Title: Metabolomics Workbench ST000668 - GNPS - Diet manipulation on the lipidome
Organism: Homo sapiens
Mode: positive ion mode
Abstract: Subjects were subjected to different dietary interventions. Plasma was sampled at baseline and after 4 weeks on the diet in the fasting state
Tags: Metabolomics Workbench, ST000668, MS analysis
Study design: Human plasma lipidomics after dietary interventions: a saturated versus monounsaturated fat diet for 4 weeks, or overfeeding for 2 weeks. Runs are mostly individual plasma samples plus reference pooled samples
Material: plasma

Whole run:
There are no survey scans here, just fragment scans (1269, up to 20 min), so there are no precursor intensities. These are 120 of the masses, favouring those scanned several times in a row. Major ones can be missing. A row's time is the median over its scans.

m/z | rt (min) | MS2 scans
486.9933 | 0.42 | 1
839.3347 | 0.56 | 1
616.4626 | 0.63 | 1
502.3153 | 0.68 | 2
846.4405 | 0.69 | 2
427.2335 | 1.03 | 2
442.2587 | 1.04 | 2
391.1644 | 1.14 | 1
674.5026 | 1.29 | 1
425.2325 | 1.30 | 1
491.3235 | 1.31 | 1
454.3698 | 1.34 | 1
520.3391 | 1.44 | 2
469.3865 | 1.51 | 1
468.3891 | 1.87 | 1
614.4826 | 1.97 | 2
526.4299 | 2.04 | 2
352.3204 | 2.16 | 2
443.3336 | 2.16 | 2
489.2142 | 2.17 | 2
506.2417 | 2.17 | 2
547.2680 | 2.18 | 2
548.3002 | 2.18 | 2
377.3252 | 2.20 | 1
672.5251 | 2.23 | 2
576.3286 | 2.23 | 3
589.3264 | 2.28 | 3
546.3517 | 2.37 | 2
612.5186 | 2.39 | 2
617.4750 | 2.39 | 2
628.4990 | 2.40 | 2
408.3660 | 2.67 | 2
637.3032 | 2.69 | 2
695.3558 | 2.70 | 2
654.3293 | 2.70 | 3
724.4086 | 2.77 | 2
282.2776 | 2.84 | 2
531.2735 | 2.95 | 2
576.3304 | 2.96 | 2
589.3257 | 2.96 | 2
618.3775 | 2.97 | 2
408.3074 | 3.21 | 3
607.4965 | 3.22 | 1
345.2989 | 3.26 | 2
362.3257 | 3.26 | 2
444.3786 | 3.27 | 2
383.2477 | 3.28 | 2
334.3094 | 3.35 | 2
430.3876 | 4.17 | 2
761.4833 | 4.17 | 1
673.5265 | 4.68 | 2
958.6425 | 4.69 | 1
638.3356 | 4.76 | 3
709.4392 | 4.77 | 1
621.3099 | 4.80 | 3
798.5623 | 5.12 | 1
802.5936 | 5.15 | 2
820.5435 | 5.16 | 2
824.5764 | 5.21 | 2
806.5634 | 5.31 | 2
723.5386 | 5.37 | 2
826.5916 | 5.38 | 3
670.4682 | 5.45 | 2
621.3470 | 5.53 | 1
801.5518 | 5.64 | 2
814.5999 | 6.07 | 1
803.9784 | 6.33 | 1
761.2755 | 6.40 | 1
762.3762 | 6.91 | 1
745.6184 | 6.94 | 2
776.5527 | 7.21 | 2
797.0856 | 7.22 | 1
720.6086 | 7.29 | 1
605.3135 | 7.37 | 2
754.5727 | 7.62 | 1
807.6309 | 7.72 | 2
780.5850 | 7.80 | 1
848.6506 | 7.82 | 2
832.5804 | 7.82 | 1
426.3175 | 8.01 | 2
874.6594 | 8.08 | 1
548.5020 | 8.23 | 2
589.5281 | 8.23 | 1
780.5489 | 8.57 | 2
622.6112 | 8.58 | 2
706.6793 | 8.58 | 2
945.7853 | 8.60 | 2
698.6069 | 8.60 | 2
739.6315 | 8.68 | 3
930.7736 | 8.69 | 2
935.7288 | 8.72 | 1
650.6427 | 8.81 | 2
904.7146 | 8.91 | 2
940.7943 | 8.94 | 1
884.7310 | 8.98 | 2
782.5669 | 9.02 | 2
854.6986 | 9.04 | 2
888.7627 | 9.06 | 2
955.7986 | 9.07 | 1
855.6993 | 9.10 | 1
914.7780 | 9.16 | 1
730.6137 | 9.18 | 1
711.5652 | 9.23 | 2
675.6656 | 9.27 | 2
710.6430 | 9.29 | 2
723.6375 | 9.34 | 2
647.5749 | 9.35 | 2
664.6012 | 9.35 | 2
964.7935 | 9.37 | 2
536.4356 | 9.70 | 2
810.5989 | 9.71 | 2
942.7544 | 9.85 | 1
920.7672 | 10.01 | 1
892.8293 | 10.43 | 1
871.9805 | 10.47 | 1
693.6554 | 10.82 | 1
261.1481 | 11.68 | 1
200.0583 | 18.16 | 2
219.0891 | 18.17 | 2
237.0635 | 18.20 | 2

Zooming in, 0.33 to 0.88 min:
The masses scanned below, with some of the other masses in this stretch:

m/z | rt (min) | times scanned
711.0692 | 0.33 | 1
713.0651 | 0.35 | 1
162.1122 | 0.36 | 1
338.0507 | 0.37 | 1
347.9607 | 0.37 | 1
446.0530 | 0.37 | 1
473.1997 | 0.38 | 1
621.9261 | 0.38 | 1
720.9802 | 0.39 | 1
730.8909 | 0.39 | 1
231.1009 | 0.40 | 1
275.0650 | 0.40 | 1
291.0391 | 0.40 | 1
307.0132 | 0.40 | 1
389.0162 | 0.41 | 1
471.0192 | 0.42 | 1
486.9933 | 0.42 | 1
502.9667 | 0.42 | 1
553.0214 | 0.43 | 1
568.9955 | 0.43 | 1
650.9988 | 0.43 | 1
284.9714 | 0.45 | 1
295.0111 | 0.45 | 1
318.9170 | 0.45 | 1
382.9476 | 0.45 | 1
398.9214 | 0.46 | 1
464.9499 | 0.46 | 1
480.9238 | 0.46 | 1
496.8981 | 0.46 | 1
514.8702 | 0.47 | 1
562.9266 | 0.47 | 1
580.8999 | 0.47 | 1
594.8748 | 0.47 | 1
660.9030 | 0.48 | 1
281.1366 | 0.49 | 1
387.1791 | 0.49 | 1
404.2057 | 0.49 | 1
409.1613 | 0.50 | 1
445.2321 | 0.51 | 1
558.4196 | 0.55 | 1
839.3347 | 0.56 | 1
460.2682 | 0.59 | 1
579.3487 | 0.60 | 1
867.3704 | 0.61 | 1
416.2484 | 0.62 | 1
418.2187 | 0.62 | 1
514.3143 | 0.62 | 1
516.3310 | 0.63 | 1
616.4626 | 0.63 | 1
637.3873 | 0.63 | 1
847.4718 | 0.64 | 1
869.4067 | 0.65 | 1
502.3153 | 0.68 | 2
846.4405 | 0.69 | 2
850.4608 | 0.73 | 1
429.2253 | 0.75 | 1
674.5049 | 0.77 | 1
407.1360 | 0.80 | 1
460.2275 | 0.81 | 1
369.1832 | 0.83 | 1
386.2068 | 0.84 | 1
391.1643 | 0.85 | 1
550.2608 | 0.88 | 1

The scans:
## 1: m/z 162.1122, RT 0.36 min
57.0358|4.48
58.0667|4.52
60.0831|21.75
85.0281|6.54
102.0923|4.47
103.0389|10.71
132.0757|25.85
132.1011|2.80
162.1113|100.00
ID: The ion is C7H16NO3+.

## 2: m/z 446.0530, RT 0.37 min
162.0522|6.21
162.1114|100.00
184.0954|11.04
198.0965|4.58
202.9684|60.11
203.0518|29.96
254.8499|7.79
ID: Ranked ion formulas (unconfirmed): C20H16NO9S+ 0.16; C14H17NNaO14+ 0.10.

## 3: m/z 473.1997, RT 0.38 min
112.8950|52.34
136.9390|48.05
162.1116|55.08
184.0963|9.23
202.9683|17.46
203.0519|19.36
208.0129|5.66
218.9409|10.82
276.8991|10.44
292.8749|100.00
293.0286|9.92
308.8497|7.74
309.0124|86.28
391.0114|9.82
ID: Ion formula probably C20H34NaO11+. This ion alone may not settle the call. Much of the strong signal is not assigned to this ion.

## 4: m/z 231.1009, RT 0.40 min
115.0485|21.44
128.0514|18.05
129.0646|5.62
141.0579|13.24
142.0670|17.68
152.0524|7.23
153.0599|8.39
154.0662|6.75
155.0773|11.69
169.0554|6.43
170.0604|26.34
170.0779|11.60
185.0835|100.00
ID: Ion formula probably C14H15O3+. The call may need more than this one scan. Much of the strong signal is not assigned to this ion.

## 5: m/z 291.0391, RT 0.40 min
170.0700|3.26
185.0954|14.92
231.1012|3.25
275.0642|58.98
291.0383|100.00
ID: Likely calcium adduct ion: CaC9H15O8+. (p = 0.58)

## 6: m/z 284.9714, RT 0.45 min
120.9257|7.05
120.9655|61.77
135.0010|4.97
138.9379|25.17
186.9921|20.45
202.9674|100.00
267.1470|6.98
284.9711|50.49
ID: Likely inorganic or metal-containing ion. (p = 0.80)

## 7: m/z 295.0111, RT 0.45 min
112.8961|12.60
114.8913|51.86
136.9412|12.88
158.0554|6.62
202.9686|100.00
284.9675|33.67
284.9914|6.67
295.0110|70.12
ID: Likely inorganic or metal-containing ion. (p = 0.80)

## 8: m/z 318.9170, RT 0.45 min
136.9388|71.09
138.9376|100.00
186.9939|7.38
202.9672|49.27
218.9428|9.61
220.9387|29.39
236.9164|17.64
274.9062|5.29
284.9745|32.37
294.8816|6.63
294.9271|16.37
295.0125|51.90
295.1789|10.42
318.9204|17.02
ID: Likely inorganic or metal-containing ion. (p = 0.80)

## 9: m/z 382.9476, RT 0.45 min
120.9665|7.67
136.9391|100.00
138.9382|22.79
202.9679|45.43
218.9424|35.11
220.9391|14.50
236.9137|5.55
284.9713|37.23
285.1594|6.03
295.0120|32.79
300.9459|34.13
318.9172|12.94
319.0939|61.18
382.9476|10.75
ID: Likely inorganic or metal-containing ion. (p = 0.80)

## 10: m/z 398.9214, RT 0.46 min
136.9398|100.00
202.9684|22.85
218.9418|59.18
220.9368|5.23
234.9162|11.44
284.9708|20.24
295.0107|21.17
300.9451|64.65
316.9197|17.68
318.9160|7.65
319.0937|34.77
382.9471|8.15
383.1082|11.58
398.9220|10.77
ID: Likely inorganic or metal-containing ion. (p = 0.80)

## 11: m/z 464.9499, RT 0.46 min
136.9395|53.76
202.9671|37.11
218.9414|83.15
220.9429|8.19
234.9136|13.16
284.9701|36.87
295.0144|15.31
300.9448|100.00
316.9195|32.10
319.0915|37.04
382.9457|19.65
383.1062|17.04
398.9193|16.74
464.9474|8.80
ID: Likely inorganic or metal-containing ion. (p = 0.80)

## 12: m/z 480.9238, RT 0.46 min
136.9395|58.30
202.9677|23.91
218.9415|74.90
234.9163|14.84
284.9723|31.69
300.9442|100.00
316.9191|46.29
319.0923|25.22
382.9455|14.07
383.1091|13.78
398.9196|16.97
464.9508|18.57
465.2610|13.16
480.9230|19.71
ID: Likely inorganic or metal-containing ion. (p = 0.80)

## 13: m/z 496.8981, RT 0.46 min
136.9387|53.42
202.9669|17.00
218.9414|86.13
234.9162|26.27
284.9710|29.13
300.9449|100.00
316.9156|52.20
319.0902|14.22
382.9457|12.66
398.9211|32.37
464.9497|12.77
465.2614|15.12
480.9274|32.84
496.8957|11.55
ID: Likely inorganic or metal-containing ion. (p = 0.80)

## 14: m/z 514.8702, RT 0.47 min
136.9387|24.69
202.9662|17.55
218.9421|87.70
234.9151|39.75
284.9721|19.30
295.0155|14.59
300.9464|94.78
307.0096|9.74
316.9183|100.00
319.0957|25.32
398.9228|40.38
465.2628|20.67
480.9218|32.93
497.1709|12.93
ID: Likely inorganic or metal-containing ion. (p = 0.80)

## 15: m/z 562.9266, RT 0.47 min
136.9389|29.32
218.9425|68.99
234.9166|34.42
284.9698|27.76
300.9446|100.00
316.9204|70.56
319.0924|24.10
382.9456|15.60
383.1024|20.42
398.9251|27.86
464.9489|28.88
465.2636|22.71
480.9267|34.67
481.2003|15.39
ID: Likely inorganic or metal-containing ion. (p = 0.80)

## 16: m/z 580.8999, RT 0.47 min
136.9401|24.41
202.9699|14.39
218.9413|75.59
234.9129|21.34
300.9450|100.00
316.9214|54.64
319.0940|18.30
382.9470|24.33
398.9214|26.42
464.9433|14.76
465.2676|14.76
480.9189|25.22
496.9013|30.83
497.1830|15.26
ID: Likely inorganic or metal-containing ion. (p = 0.80)

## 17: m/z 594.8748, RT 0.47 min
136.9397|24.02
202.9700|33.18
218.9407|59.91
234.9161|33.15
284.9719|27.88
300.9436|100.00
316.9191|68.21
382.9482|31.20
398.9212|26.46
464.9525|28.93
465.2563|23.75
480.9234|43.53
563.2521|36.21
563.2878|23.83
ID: Likely inorganic or metal-containing ion. (p = 0.80)

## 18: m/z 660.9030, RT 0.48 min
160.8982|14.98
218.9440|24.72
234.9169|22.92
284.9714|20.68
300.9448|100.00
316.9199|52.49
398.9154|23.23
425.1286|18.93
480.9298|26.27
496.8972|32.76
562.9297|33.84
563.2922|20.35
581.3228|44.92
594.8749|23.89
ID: Likely inorganic or metal-containing ion. This scan alone may not settle the call. (p = 0.65)

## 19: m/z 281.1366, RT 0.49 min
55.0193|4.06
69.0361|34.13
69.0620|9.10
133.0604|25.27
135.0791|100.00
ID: Ion formula probably C15H21O5+. This scan alone may not settle the call. (p = 0.82)

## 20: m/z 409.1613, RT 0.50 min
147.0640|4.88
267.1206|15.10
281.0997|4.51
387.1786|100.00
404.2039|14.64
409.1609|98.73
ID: Ion formula probably C22H26NaO6+. This ion alone may not settle the call. Much of the strong signal is not assigned to this ion.

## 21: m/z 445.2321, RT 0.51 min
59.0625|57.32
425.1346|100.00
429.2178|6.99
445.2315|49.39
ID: The ion is C24H33N2O6+. This ion alone may not settle the call. Much of the strong signal is not assigned to this ion.

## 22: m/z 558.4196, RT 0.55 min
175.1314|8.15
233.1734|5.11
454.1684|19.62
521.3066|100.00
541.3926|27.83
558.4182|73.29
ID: Ion formula probably C27H60NO10+. This scan alone may not settle the call. Much of the strong signal is not assigned to this ion.

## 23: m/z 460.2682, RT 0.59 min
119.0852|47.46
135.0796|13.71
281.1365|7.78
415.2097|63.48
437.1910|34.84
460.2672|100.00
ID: Ion formula probably C26H38NO6+. (p = 0.59)

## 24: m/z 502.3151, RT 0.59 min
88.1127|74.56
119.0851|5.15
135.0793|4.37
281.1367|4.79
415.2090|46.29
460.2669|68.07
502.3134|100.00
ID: Ranked ion formulas (unconfirmed): C29H44NO6+ 0.69. If C29H44NO6+: assigned product ions: 460.2669 C26H38NO6+, 415.2090 C24H31O6+, 281.1367 C15H21O5+, 135.0793 C9H11O+, 119.0851 C9H11+. Neutral losses: C3H6 to 460.2669.

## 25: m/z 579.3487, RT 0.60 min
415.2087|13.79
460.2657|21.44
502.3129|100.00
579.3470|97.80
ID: Ion formula probably C27H56KO10+. This ion alone may not settle the call.

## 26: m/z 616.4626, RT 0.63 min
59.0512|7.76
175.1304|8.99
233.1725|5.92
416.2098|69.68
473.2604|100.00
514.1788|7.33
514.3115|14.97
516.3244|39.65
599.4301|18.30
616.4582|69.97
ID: Ion formula probably C30H66NO11+. This scan alone may not settle the call. Much of the strong signal is not assigned to this ion.

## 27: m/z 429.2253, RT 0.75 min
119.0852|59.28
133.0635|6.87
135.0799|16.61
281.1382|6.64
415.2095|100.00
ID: Ion formula probably C25H33O6+. (p = 0.71).
Chance of each structure for C25H32O6 [M+H]+: Cc1ccc(C2OC3COC(c4ccc(C(C)C)cc4)OC3C(C(O)CO)O2)cc1C: 0.09; Cc1ccc(C2OCC3OC(c4ccc(C(C)C)cc4)OC(C(O)CO)C3O2)cc1C: 0.05; other: 0.86

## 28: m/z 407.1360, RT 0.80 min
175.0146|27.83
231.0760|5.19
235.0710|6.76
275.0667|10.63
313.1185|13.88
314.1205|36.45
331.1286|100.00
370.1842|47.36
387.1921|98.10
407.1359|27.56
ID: Ion formula probably C21H24KN2O4+. This ion alone may not settle the call.

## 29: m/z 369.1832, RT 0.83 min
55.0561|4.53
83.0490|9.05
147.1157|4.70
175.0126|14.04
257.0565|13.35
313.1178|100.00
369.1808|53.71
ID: Assigned product ions: 313.1178 C17H17N2O4+, 257.0565 C13H9N2O4+, 147.1157 C11H15+, 83.0490 C5H7O+. Ion formula probably C21H25N2O4+. (p = 0.73)

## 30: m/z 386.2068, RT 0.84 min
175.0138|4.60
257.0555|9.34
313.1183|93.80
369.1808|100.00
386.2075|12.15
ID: Peaks explained: 369.1808 C19H30O5P+, 313.1183 C15H22O5P+. Ion formula probably C19H33NO5P+. (p = 0.57)

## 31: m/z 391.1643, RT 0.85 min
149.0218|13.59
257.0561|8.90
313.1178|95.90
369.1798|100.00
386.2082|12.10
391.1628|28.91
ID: Ion formula probably C21H24N2NaO4+. This ion alone may not settle the call.

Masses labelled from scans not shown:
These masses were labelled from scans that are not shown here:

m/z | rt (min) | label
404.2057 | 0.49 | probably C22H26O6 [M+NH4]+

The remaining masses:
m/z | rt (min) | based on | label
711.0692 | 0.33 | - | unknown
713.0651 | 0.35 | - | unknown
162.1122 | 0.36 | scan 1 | probably C7H16NO3+
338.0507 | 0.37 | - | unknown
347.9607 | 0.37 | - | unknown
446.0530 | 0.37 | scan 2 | unknown
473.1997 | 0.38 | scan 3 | tentatively C20H34NaO11+ (the spectrum may be mixed)
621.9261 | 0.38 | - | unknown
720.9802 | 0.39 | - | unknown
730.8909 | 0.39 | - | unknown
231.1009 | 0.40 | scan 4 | tentatively C14H15O3+ (the spectrum may be mixed)
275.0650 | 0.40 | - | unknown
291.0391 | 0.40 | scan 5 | probably a calcium adduct ion
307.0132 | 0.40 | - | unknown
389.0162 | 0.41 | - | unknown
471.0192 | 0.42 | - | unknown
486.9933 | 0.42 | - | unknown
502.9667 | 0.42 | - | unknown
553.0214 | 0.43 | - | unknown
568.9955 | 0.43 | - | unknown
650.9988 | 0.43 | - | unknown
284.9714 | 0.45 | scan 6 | probably an inorganic or metal-containing ion
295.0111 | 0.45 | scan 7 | probably an inorganic or metal-containing ion
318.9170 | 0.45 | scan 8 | probably an inorganic or metal-containing ion
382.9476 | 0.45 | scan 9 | probably an inorganic or metal-containing ion
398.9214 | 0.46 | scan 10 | probably an inorganic or metal-containing ion
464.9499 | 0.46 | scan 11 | probably an inorganic or metal-containing ion
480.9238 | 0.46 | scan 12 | probably an inorganic or metal-containing ion
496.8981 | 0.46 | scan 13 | probably an inorganic or metal-containing ion
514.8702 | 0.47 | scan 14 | probably an inorganic or metal-containing ion
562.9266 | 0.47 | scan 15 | probably an inorganic or metal-containing ion
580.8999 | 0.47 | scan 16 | probably an inorganic or metal-containing ion
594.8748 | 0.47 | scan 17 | probably an inorganic or metal-containing ion
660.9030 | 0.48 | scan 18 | probably an inorganic or metal-containing ion
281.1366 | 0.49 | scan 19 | tentatively C15H21O5+
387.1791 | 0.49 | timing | probably [M+H]+ of the molecule that gives 404.2057 (C22H26O6)
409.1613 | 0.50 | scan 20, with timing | probably [M+Na]+ of the molecule that gives 404.2057 (C22H26O6)
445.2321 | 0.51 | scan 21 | probably C24H33N2O6+ (the spectrum may be mixed)
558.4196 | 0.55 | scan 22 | tentatively C27H60NO10+ (the spectrum may be mixed)
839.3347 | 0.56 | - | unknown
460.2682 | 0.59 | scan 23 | tentatively C26H38NO6+
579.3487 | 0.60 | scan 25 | tentatively C27H56KO10+
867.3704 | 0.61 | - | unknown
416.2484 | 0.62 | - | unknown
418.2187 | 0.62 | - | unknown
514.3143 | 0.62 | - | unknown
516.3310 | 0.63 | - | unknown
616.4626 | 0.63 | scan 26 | tentatively C30H66NO11+ (the spectrum may be mixed)
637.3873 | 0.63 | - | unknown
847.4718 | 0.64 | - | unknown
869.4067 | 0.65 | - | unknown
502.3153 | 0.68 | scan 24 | unknown
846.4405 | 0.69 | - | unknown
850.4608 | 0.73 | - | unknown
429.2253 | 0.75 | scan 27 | tentatively C25H33O6+
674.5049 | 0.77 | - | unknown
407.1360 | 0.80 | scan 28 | tentatively C21H24KN2O4+
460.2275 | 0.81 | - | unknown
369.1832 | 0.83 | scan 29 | tentatively C21H25N2O4+
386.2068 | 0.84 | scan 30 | tentatively C19H33NO5P+
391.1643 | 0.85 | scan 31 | tentatively C21H24N2NaO4+
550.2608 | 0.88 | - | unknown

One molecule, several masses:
- At 0.49 min, 3 masses probably come from one molecule, C22H26O6: 404.2057 [M+NH4]+, 387.1791 [M+H]+ and 409.1613 [M+Na]+.